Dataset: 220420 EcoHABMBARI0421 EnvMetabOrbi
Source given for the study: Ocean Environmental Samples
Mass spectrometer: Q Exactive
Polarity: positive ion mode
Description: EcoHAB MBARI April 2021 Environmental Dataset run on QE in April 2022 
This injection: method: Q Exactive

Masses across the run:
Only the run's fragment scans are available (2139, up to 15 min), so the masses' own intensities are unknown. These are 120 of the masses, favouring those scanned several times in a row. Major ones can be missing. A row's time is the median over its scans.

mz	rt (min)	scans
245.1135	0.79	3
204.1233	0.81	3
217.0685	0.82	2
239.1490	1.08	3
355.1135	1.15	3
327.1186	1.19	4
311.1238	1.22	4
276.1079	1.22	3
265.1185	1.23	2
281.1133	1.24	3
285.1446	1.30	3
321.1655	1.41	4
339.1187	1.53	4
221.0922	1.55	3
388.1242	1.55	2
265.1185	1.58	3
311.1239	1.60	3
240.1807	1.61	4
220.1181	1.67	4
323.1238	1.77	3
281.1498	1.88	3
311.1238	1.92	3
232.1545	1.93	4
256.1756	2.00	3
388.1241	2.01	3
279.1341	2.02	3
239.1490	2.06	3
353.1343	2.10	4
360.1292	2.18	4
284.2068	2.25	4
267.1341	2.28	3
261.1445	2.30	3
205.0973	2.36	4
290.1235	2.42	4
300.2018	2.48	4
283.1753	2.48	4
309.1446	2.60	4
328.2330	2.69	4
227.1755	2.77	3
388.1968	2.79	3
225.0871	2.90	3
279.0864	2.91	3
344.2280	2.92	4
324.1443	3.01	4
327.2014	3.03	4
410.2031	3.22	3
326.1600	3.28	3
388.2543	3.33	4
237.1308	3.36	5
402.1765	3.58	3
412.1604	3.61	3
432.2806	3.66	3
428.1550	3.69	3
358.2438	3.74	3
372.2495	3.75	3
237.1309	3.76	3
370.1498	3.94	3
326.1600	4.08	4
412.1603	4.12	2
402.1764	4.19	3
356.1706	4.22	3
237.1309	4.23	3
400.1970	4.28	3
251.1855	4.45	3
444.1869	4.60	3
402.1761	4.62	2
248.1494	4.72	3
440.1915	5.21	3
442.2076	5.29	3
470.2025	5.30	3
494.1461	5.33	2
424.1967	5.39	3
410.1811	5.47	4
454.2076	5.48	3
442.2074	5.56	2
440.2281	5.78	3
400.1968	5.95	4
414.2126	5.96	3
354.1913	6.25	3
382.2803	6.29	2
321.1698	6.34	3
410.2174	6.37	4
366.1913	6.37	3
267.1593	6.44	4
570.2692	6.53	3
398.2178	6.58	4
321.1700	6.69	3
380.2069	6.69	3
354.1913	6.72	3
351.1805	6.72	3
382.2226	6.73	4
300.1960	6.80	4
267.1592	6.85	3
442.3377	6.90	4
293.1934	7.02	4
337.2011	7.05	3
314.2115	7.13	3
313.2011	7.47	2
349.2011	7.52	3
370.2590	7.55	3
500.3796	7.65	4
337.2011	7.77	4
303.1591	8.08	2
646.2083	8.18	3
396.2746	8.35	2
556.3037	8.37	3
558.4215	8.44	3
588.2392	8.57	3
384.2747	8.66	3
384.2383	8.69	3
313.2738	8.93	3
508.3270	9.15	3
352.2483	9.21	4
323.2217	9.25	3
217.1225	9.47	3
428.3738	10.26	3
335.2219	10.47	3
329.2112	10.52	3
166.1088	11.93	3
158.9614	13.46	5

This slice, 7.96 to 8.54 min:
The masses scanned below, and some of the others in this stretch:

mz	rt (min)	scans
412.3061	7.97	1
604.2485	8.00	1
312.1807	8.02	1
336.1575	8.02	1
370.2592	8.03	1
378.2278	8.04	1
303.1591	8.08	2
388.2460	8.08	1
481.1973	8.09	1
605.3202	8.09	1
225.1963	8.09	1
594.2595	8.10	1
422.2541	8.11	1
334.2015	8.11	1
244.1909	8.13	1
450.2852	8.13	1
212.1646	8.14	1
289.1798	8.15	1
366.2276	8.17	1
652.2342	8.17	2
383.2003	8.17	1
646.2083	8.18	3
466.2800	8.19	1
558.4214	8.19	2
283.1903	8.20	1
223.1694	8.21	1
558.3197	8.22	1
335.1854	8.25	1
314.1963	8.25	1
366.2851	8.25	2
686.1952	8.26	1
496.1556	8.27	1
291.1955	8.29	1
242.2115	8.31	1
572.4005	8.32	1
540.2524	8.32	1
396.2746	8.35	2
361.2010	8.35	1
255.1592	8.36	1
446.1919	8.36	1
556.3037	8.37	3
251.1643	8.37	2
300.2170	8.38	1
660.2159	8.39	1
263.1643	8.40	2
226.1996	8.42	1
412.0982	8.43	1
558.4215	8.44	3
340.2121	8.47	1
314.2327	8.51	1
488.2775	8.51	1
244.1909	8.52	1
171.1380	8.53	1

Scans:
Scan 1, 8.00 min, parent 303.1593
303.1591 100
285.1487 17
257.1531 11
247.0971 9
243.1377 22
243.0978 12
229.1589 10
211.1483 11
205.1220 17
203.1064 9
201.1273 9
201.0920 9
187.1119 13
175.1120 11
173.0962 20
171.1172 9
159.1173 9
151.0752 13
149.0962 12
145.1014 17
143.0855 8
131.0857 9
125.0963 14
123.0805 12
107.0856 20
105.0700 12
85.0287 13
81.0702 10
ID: The ion is C18H23O4+. (p = 0.97).
Annotated peaks:
- 303.1591: C18H23O4+ (precursor)
- 285.1487: C18H21O3+ (H2O lost)
- 257.1531: C17H21O2+ (CH2O2 lost)
- 247.0971: C14H15O4+ (C4H8 lost)
- 243.1377: C16H19O2+ (C2H4O2 lost)
- 229.1589: C16H21O+ (C2H2O3 lost)
- 211.1483: C16H19+ (C2H4O4 lost)
- 205.1220: C13H17O2+ (C5H6O2 lost)
- 203.1064: C13H15O2+
- 201.1273: C14H17O+
- 201.0920: C13H13O2+
- 187.1119: C13H15O+
- 175.1120: C12H15O+
- 173.0962: C12H13O+
- 171.1172: C13H15+
- 159.1173: C12H15+
- 151.0752: C9H11O2+
- 149.0962: C10H13O+
- 145.1014: C11H13+
- 143.0855: C11H11+
- 131.0857: C10H11+
- 125.0963: C8H13O+
- 123.0805: C8H11O+
- 107.0856: C8H11+
- 105.0700: C8H9+
- 85.0287: C4H5O2+
- 81.0702: C6H9+

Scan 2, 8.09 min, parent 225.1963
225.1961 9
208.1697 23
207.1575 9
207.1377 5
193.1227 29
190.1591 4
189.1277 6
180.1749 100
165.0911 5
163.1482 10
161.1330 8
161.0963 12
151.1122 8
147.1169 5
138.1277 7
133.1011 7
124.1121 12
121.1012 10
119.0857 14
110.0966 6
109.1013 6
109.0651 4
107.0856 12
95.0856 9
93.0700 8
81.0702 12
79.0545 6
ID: The ion is C13H25N2O+. (p = 0.98).
Annotated peaks:
- 225.1961: C13H25N2O+ (precursor)
- 208.1697: C13H22NO+ (NH3 lost)
- 190.1591: C13H20N+ (H2O + NH3 lost)
- 180.1749: C12H22N+ (CH3NO lost)
- 163.1482: C12H19+ (CH6N2O lost)
- 161.1330: C12H17+
- 151.1122: C10H15O+ (C3H10N2 lost)
- 147.1169: C11H15+
- 138.1277: C9H16N+ (C4H9NO lost)
- 133.1011: C10H13+
- 124.1121: C8H14N+
- 121.1012: C9H13+
- 119.0857: C9H11+
- 110.0966: C7H12N+
- 109.1013: C8H13+
- 109.0651: C7H9O+
- 107.0856: C8H11+
- 95.0856: C7H11+
- 93.0700: C7H9+
- 81.0702: C6H9+
- 79.0545: C6H7+

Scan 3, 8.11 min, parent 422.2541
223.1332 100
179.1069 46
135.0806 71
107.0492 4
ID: The ion is C23H36NO6+. (p = 1.00). Likely class: Benzene and substituted derivatives.
Annotated peaks:
- 223.1332: C13H19O3+
- 179.1069: C11H15O2+
- 135.0806: C9H11O+
- 107.0492: C7H7O+

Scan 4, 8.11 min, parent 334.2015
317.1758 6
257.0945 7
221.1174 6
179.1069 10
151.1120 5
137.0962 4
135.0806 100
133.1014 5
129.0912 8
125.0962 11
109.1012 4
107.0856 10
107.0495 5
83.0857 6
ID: The ion is C19H28NO4+. (p = 1.00).
Annotated peaks:
- 317.1758: C19H25O4+ (NH3 lost)
- 221.1174: C13H17O3+
- 179.1069: C11H15O2+
- 151.1120: C10H15O+
- 137.0962: C9H13O+
- 135.0806: C9H11O+
- 133.1014: C10H13+
- 129.0912: C7H13O2+
- 125.0962: C8H13O+
- 109.1012: C8H13+
- 107.0856: C8H11+
- 107.0495: C7H7O+
- 83.0857: C6H11+

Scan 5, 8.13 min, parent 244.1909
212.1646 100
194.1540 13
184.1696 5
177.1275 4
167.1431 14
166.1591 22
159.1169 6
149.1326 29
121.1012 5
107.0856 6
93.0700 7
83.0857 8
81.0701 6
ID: The ion is C13H26NO3+. (p = 1.00). Likely class: Fatty Acyls.
Annotated peaks:
- 212.1646: C12H22NO2+ (CH4O lost)
- 194.1540: C12H20NO+
- 184.1696: C11H22NO+ (C2H4O2 lost)
- 177.1275: C12H17O+
- 167.1431: C11H19O+ (C2H7NO2 lost)
- 166.1591: C11H20N+ (C2H6O3 lost)
- 159.1169: C12H15+
- 149.1326: C11H17+
- 121.1012: C9H13+
- 107.0856: C8H11+
- 93.0700: C7H9+
- 83.0857: C6H11+
- 81.0701: C6H9+

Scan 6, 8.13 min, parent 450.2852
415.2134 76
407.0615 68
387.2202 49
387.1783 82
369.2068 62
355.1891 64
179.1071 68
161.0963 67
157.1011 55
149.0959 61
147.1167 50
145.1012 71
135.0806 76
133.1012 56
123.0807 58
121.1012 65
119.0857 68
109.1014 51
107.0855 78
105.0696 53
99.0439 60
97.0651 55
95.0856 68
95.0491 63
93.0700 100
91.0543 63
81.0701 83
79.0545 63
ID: C25H40NO6+; most likely C25H36O6 as [M+NH4]+. No structure assigned. (p = 0.84).
Annotated peaks:
- 369.2068: C23H29O4+
- 179.1071: C11H15O2+
- 161.0963: C11H13O+
- 157.1011: C12H13+
- 149.0959: C10H13O+
- 147.1167: C11H15+
- 145.1012: C11H13+
- 135.0806: C9H11O+
- 133.1012: C10H13+
- 123.0807: C8H11O+
- 121.1012: C9H13+
- 119.0857: C9H11+
- 109.1014: C8H13+
- 107.0855: C8H11+
- 105.0696: C8H9+
- 99.0439: C5H7O2+
- 97.0651: C6H9O+
- 95.0856: C7H11+
- 95.0491: C6H7O+
- 93.0700: C7H9+
- 91.0543: C7H7+
- 81.0701: C6H9+
- 79.0545: C6H7+

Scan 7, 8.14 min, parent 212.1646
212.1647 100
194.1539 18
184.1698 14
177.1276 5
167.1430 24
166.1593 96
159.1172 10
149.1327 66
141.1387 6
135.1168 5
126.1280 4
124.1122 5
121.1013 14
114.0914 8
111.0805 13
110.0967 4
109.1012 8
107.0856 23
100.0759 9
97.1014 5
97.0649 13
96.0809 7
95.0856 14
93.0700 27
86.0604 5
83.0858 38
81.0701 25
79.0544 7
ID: The ion is C12H22NO2+. (p = 1.00).
Annotated peaks:
- 212.1647: C12H22NO2+ (precursor)
- 194.1539: C12H20NO+ (H2O lost)
- 184.1698: C11H22NO+ (CO lost)
- 177.1276: C12H17O+ (H2O + NH3 lost)
- 167.1430: C11H19O+ (CH3NO lost)
- 166.1593: C11H20N+ (CH2O2 lost)
- 159.1172: C12H15+ (2 H2O + NH3 lost)
- 149.1327: C11H17+ (CH5NO2 lost)
- 135.1168: C10H15+ (C2H7NO2 lost)
- 126.1280: C8H16N+ (C4H6O2 lost)
- 124.1122: C8H14N+ (C4H8O2 lost)
- 121.1013: C9H13+ (C3H9NO2 lost)
- 114.0914: C6H12NO+ (C6H10O lost)
- 111.0805: C7H11O+
- 110.0967: C7H12N+
- 109.1012: C8H13+
- 107.0856: C8H11+
- 100.0759: C5H10NO+
- 97.1014: C7H13+
- 97.0649: C6H9O+
- 96.0809: C6H10N+
- 95.0856: C7H11+
- 93.0700: C7H9+
- 86.0604: C4H8NO+
- 83.0858: C6H11+
- 81.0701: C6H9+
- 79.0544: C6H7+

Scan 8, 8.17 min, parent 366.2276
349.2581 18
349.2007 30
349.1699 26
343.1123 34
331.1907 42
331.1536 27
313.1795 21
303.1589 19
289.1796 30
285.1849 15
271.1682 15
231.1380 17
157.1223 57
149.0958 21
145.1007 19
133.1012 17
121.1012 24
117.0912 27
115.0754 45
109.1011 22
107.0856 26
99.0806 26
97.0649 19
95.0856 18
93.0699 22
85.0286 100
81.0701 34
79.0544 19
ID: C20H32NO5+; most likely C20H28O5 as [M+NH4]+. No structure assigned. (p = 0.94).
Annotated peaks:
- 349.2007: C20H29O5+ (NH3 lost)
- 331.1907: C20H27O4+ (H2O + NH3 lost)
- 313.1795: C20H25O3+ (2 H2O + NH3 lost)
- 303.1589: C18H23O4+
- 289.1796: C18H25O3+ (C2H7NO2 lost)
- 285.1849: C19H25O2+
- 231.1380: C15H19O2+
- 157.1223: C9H17O2+
- 149.0958: C10H13O+
- 145.1007: C11H13+
- 133.1012: C10H13+
- 121.1012: C9H13+
- 117.0912: C6H13O2+
- 115.0754: C6H11O2+
- 109.1011: C8H13+
- 107.0856: C8H11+
- 99.0806: C6H11O+
- 97.0649: C6H9O+
- 95.0856: C7H11+
- 93.0699: C7H9+
- 85.0286: C4H5O2+
- 81.0701: C6H9+
- 79.0544: C6H7+

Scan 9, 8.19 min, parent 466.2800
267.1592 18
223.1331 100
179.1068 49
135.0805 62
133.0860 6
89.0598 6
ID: The ion is C25H40NO7+. (p = 1.00). Likely class: Benzene and substituted derivatives.
Annotated peaks:
- 267.1592: C15H23O4+
- 223.1331: C13H19O3+
- 179.1068: C11H15O2+
- 135.0805: C9H11O+

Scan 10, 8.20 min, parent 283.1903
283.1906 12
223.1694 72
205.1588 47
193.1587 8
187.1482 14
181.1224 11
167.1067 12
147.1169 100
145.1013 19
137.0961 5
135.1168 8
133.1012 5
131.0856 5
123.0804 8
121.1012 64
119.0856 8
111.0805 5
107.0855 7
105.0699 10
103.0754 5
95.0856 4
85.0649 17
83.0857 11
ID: The ion is C16H27O4+. (p = 1.00).
Annotated peaks:
- 283.1906: C16H27O4+ (precursor)
- 223.1694: C14H23O2+ (C2H4O2 lost)
- 205.1588: C14H21O+ (C2H6O3 lost)
- 193.1587: C13H21O+ (C3H6O3 lost)
- 187.1482: C14H19+
- 181.1224: C11H17O2+
- 167.1067: C10H15O2+
- 147.1169: C11H15+
- 145.1013: C11H13+
- 137.0961: C9H13O+
- 135.1168: C10H15+
- 133.1012: C10H13+
- 131.0856: C10H11+
- 123.0804: C8H11O+
- 121.1012: C9H13+
- 119.0856: C9H11+
- 111.0805: C7H11O+
- 107.0855: C8H11+
- 105.0699: C8H9+
- 103.0754: C5H11O2+
- 95.0856: C7H11+
- 85.0649: C5H9O+
- 83.0857: C6H11+

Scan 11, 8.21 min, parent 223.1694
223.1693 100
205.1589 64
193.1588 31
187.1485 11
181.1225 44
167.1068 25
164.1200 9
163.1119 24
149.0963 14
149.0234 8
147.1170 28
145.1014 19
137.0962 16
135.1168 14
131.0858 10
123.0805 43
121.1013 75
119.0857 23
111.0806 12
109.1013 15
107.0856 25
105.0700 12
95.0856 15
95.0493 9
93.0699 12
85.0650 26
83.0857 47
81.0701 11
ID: The ion is C14H23O2+. (p = 1.00).
Annotated peaks:
- 223.1693: C14H23O2+ (precursor)
- 205.1589: C14H21O+ (H2O lost)
- 193.1588: C13H21O+ (CH2O lost)
- 187.1485: C14H19+ (2 H2O lost)
- 181.1225: C11H17O2+ (C3H6 lost)
- 167.1068: C10H15O2+ (C4H8 lost)
- 164.1200: C11H16O+•
- 163.1119: C11H15O+ (C3H8O lost)
- 149.0963: C10H13O+ (C4H10O lost)
- 147.1170: C11H15+ (C3H8O2 lost)
- 145.1014: C11H13+
- 137.0962: C9H13O+ (C5H10O lost)
- 135.1168: C10H15+ (C4H8O2 lost)
- 123.0805: C8H11O+
- 121.1013: C9H13+
- 119.0857: C9H11+
- 111.0806: C7H11O+
- 109.1013: C8H13+
- 107.0856: C8H11+
- 105.0700: C8H9+
- 95.0856: C7H11+
- 95.0493: C6H7O+
- 93.0699: C7H9+
- 85.0650: C5H9O+
- 83.0857: C6H11+
- 81.0701: C6H9+

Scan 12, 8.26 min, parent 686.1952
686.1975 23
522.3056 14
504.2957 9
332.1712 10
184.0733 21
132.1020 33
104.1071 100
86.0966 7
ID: Low-mass fragments fit 132.1020 C6H14NO2+, 104.1071 C5H14NO+, 86.0966 C5H12N+.

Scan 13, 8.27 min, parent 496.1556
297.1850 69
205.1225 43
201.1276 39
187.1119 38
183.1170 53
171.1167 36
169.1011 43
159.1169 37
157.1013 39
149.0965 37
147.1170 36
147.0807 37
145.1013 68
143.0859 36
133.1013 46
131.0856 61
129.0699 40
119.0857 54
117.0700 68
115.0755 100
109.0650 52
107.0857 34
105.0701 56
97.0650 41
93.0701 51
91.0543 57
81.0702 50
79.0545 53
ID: Low-mass fragments fit 171.1167 C13H15+, 169.1011 C13H13+, 159.1169 C12H15+, 157.1013 C12H13+, 149.0965 C10H13O+, 147.1170 C11H15+, 145.1013 C11H13+, 143.0859 C11H11+, 133.1013 C10H13+, 131.0856 C10H11+, 129.0699 C10H9+, 119.0857 C9H11+, 117.0700 C9H9+, 115.0755 C6H11O2+, 109.0650 C7H9O+, 107.0857 C8H11+, 105.0701 C8H9+, 97.0650 C6H9O+, 93.0701 C7H9+, 91.0543 C7H7+, 81.0702 C6H9+, 79.0545 C6H7+. Formula candidates: C27H28Cl2N3O2+ 0.09.

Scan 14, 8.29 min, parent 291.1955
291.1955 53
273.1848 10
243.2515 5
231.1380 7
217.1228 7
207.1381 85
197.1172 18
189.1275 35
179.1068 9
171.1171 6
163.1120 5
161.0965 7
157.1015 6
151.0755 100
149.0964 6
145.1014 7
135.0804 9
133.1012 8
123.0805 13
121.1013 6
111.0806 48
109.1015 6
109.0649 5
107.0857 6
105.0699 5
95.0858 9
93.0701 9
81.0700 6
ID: The ion is C18H27O3+. (p = 0.99).
Annotated peaks:
- 291.1955: C18H27O3+ (precursor)
- 273.1848: C18H25O2+ (H2O lost)
- 231.1380: C15H19O2+ (C3H8O lost)
- 217.1228: C14H17O2+ (C4H10O lost)
- 207.1381: C13H19O2+ (C5H8O lost)
- 197.1172: C11H17O3+ (C7H10 lost)
- 189.1275: C13H17O+
- 179.1068: C11H15O2+
- 171.1171: C13H15+
- 163.1120: C11H15O+
- 161.0965: C11H13O+
- 157.1015: C12H13+
- 151.0755: C9H11O2+
- 149.0964: C10H13O+
- 145.1014: C11H13+
- 135.0804: C9H11O+
- 133.1012: C10H13+
- 123.0805: C8H11O+
- 121.1013: C9H13+
- 111.0806: C7H11O+
- 109.1015: C8H13+
- 109.0649: C7H9O+
- 107.0857: C8H11+
- 105.0699: C8H9+
- 95.0858: C7H11+
- 93.0701: C7H9+
- 81.0700: C6H9+

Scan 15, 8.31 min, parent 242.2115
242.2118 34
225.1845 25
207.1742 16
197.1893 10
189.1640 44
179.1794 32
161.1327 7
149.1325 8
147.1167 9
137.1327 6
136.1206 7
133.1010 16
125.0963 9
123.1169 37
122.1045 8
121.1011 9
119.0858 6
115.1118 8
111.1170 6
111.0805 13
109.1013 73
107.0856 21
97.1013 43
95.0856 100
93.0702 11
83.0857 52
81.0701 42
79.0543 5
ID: The ion is C14H28NO2+. (p = 1.00).
Annotated peaks:
- 242.2118: C14H28NO2+ (precursor)
- 225.1845: C14H25O2+ (NH3 lost)
- 207.1742: C14H23O+ (H2O + NH3 lost)
- 197.1893: C13H25O+ (CH3NO lost)
- 189.1640: C14H21+ (2 H2O + NH3 lost)
- 179.1794: C13H23+ (CH5NO2 lost)
- 161.1327: C12H17+
- 149.1325: C11H17+
- 147.1167: C11H15+
- 137.1327: C10H17+
- 133.1010: C10H13+
- 125.0963: C8H13O+
- 123.1169: C9H15+
- 121.1011: C9H13+
- 119.0858: C9H11+
- 115.1118: C7H15O+
- 111.1170: C8H15+
- 111.0805: C7H11O+
- 109.1013: C8H13+
- 107.0856: C8H11+
- 97.1013: C7H13+
- 95.0856: C7H11+
- 93.0702: C7H9+
- 83.0857: C6H11+
- 81.0701: C6H9+
- 79.0543: C6H7+

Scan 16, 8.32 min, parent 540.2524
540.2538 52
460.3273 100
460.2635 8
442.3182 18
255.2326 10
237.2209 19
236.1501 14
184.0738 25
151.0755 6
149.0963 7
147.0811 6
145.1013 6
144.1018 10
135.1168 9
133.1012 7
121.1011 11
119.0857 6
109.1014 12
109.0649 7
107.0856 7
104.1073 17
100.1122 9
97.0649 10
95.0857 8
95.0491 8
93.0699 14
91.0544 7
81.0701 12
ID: Low-mass fragments fit 151.0755 C9H11O2+, 149.0963 C10H13O+, 145.1013 C11H13+, 144.1018 C7H14NO2+, 135.1168 C10H15+, 133.1012 C10H13+, 121.1011 C9H13+, 119.0857 C9H11+, 109.1014 C8H13+, 109.0649 C7H9O+, 107.0856 C8H11+, 104.1073 C5H14NO+, 100.1122 C6H14N+, 97.0649 C6H9O+, 95.0857 C7H11+, 95.0491 C6H7O+, 93.0699 C7H9+, 91.0544 C7H7+, 81.0701 C6H9+.

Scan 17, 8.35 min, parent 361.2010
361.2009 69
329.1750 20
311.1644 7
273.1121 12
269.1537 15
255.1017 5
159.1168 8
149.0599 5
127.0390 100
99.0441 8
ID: The ion is C21H29O5+. (p = 0.98).
Annotated peaks:
- 361.2009: C21H29O5+ (precursor)
- 329.1750: C20H25O4+ (CH4O lost)
- 311.1644: C20H23O3+
- 273.1121: C16H17O4+ (C5H12O lost)
- 269.1537: C18H21O2+ (C3H8O3 lost)
- 159.1168: C12H15+
- 149.0599: C9H9O2+
- 127.0390: C6H7O3+
- 99.0441: C5H7O2+

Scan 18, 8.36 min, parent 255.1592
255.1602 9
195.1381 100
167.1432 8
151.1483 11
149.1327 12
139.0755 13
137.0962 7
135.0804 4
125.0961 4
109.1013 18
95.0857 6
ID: The ion is C14H23O4+. (p = 0.99).
Annotated peaks:
- 255.1602: C14H23O4+ (precursor)
- 195.1381: C12H19O2+ (C2H4O2 lost)
- 167.1432: C11H19O+ (C3H4O3 lost)
- 151.1483: C11H19+
- 149.1327: C11H17+
- 139.0755: C8H11O2+
- 137.0962: C9H13O+
- 135.0804: C9H11O+
- 125.0961: C8H13O+
- 109.1013: C8H13+
- 95.0857: C7H11+

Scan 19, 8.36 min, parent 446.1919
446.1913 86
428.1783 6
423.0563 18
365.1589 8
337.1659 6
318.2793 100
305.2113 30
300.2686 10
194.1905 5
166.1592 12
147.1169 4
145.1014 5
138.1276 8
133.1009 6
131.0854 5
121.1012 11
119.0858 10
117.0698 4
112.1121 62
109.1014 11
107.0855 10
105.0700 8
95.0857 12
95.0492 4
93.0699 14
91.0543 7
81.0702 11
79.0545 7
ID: Low-mass fragments fit 166.1592 C11H20N+, 145.1014 C11H13+, 138.1276 C9H16N+, 133.1009 C10H13+, 131.0854 C10H11+, 121.1012 C9H13+, 119.0858 C9H11+, 112.1121 C7H14N+, 109.1014 C8H13+, 107.0855 C8H11+, 105.0700 C8H9+, 95.0857 C7H11+, 93.0699 C7H9+, 91.0543 C7H7+, 81.0702 C6H9+, 79.0545 C6H7+.

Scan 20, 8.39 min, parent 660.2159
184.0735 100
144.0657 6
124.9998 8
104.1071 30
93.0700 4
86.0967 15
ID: Low-mass fragments fit 144.0657 C6H10NO3+, 104.1071 C5H14NO+, 86.0967 C5H12N+.

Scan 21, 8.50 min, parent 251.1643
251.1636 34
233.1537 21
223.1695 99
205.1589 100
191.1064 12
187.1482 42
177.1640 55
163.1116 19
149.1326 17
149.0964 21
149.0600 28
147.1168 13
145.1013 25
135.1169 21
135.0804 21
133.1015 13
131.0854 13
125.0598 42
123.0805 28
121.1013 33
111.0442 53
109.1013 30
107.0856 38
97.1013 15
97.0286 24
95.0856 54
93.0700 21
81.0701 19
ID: The ion is C15H23O3+. (p = 1.00).
Annotated peaks:
- 251.1636: C15H23O3+ (precursor)
- 233.1537: C15H21O2+ (H2O lost)
- 223.1695: C14H23O2+ (CO lost)
- 205.1589: C14H21O+ (CH2O2 lost)
- 191.1064: C12H15O2+ (C3H8O lost)
- 187.1482: C14H19+ (CH2O2 + H2O lost)
- 177.1640: C13H21+ (C2H2O3 lost)
- 163.1116: C11H15O+ (C4H8O2 lost)
- 149.1326: C11H17+
- 149.0964: C10H13O+
- 149.0600: C9H9O2+
- 147.1168: C11H15+
- 145.1013: C11H13+
- 135.1169: C10H15+
- 135.0804: C9H11O+
- 133.1015: C10H13+
- 131.0854: C10H11+
- 125.0598: C7H9O2+
- 123.0805: C8H11O+
- 121.1013: C9H13+
- 111.0442: C6H7O2+
- 109.1013: C8H13+
- 107.0856: C8H11+
- 97.1013: C7H13+
- 97.0286: C5H5O2+
- 95.0856: C7H11+
- 93.0700: C7H9+
- 81.0701: C6H9+

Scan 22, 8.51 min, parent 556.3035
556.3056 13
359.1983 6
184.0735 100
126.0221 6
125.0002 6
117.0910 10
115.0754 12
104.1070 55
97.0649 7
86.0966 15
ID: C28H47NO8P+; most likely C28H46NO8P as [M+H]+. No structure assigned. (p = 0.71). Likely class: Glycerophospholipids.
Annotated peaks:
- 556.3056: C28H47NO8P+ (precursor)
- 359.1983: C18H32O5P+
- 184.0735: C5H15NO4P+
- 125.0002: C2H6O4P+
- 117.0910: C6H13O2+
- 115.0754: C6H11O2+
- 104.1070: C5H14NO+
- 97.0649: C6H9O+
- 86.0966: C5H12N+

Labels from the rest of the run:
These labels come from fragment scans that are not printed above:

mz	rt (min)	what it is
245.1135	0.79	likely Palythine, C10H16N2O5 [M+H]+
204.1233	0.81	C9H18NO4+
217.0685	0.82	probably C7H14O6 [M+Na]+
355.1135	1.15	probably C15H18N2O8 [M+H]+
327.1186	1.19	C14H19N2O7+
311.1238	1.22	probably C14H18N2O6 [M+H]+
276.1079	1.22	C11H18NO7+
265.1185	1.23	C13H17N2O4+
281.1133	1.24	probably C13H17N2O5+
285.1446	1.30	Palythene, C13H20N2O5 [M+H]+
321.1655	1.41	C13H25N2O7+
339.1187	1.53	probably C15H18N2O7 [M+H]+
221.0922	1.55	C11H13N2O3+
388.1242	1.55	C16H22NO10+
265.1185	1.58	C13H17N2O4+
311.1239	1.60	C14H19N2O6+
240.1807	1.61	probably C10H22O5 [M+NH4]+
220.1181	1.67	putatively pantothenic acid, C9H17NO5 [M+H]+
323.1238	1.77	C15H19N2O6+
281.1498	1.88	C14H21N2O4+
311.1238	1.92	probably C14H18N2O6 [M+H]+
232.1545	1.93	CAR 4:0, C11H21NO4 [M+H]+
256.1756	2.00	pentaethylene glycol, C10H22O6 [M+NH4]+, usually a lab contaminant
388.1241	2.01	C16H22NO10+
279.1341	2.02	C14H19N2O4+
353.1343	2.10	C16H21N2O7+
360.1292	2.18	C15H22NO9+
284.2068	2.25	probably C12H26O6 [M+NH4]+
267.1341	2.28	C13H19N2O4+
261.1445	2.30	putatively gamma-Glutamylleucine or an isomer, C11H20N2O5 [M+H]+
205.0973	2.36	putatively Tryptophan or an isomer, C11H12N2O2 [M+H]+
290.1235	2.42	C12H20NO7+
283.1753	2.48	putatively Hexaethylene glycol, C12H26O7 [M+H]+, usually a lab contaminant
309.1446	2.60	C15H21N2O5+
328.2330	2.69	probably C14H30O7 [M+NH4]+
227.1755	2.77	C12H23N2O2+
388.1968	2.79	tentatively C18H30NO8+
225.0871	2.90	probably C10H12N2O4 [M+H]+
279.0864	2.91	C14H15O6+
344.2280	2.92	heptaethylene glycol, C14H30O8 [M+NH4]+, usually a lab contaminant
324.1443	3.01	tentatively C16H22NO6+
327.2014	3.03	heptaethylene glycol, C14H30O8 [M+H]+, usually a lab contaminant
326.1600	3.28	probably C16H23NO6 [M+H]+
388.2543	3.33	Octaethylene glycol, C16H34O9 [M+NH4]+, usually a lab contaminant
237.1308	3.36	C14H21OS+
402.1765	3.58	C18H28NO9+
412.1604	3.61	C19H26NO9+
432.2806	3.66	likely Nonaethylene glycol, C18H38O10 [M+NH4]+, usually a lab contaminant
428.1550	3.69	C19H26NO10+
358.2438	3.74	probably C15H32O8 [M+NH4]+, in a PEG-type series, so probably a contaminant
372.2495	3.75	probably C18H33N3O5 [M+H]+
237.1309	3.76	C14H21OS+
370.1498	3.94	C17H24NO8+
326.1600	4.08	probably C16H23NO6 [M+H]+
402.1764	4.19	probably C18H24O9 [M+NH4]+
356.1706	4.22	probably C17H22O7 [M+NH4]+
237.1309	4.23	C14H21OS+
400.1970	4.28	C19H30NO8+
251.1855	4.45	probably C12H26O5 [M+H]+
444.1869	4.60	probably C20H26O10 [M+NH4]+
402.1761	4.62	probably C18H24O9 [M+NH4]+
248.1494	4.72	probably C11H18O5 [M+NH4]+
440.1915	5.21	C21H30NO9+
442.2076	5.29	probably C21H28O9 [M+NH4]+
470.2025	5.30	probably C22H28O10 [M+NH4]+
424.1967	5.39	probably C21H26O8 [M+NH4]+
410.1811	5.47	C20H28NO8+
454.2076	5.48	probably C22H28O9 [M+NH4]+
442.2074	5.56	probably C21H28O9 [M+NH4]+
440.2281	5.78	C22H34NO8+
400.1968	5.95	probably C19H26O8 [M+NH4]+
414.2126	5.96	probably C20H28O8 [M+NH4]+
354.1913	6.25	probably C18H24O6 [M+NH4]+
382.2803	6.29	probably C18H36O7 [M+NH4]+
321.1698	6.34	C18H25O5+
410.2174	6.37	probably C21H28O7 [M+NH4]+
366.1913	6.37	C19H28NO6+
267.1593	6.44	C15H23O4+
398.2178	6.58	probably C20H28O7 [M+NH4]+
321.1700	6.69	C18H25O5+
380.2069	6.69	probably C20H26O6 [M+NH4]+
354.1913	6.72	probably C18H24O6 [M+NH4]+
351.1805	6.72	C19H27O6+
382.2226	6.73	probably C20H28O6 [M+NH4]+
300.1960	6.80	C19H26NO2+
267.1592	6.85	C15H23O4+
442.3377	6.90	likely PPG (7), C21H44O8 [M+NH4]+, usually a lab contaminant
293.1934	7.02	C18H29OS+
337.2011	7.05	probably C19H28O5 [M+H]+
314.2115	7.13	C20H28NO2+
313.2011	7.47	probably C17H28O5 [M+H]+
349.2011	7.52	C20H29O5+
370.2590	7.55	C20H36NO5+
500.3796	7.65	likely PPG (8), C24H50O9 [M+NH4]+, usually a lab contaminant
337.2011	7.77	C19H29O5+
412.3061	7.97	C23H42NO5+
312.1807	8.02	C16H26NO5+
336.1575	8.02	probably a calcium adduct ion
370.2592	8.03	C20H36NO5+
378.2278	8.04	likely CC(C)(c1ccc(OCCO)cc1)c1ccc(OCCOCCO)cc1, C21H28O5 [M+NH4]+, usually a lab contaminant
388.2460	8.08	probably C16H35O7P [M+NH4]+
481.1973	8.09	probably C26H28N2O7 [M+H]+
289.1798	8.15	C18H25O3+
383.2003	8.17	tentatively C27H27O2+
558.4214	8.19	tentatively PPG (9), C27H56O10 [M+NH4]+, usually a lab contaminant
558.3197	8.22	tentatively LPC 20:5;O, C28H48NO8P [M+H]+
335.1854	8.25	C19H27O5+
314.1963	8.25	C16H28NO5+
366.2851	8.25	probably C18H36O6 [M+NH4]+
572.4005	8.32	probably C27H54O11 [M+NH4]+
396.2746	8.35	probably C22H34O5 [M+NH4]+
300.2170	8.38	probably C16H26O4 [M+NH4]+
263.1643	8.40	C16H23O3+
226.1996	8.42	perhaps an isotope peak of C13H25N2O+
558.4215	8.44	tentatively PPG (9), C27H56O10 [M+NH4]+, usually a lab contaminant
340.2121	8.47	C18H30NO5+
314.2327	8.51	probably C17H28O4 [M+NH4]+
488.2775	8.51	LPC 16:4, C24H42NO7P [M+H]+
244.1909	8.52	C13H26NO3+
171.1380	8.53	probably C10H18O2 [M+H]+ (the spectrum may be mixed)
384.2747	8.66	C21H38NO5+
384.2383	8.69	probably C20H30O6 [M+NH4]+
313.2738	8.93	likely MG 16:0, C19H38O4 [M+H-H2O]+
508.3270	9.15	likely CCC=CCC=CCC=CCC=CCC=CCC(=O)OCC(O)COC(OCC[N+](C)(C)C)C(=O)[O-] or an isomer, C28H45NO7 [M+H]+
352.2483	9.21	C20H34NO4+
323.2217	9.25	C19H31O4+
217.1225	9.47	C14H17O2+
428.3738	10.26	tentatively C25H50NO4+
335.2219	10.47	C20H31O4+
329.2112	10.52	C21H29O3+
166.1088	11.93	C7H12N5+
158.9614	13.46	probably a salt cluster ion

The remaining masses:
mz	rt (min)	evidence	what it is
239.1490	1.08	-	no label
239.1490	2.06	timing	probably [M+H]+ of the molecule that gives 256.1756 (pentaethylene glycol), usually a lab contaminant
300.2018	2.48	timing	probably [M+NH4]+ of the molecule that gives 283.1753 (putatively Hexaethylene glycol), usually a lab contaminant
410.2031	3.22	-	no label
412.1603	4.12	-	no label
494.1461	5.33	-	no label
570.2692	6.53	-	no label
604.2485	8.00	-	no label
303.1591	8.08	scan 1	C18H23O4+
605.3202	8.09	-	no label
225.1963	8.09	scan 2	C13H25N2O+
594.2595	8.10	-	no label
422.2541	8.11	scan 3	C23H36NO6+
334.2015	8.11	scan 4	C19H28NO4+
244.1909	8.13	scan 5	C13H26NO3+
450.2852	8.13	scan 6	probably C25H36O6 [M+NH4]+
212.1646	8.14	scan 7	C12H22NO2+
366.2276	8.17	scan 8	probably C20H28O5 [M+NH4]+
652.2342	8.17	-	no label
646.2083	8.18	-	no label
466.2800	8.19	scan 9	C25H40NO7+
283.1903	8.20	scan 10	C16H27O4+
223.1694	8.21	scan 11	C14H23O2+
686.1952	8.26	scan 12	no label
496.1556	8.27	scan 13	no label
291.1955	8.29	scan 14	C18H27O3+
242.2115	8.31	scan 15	C14H28NO2+
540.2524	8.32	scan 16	no label
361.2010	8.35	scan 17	C21H29O5+
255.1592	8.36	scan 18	C14H23O4+
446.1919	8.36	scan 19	no label
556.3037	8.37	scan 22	probably C28H46NO8P [M+H]+
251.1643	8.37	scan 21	C15H23O3+
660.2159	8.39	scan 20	no label
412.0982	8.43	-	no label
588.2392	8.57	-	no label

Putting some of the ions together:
- At 2.00 min, 2 masses probably come from one molecule, pentaethylene glycol (C10H22O6), usually a lab contaminant: 256.1756 [M+NH4]+ and 239.1490 [M+H]+.
- At 2.48 min, 2 masses probably come from one molecule, putatively Hexaethylene glycol (C12H26O7), usually a lab contaminant: 283.1753 [M+H]+ and 300.2018 [M+NH4]+.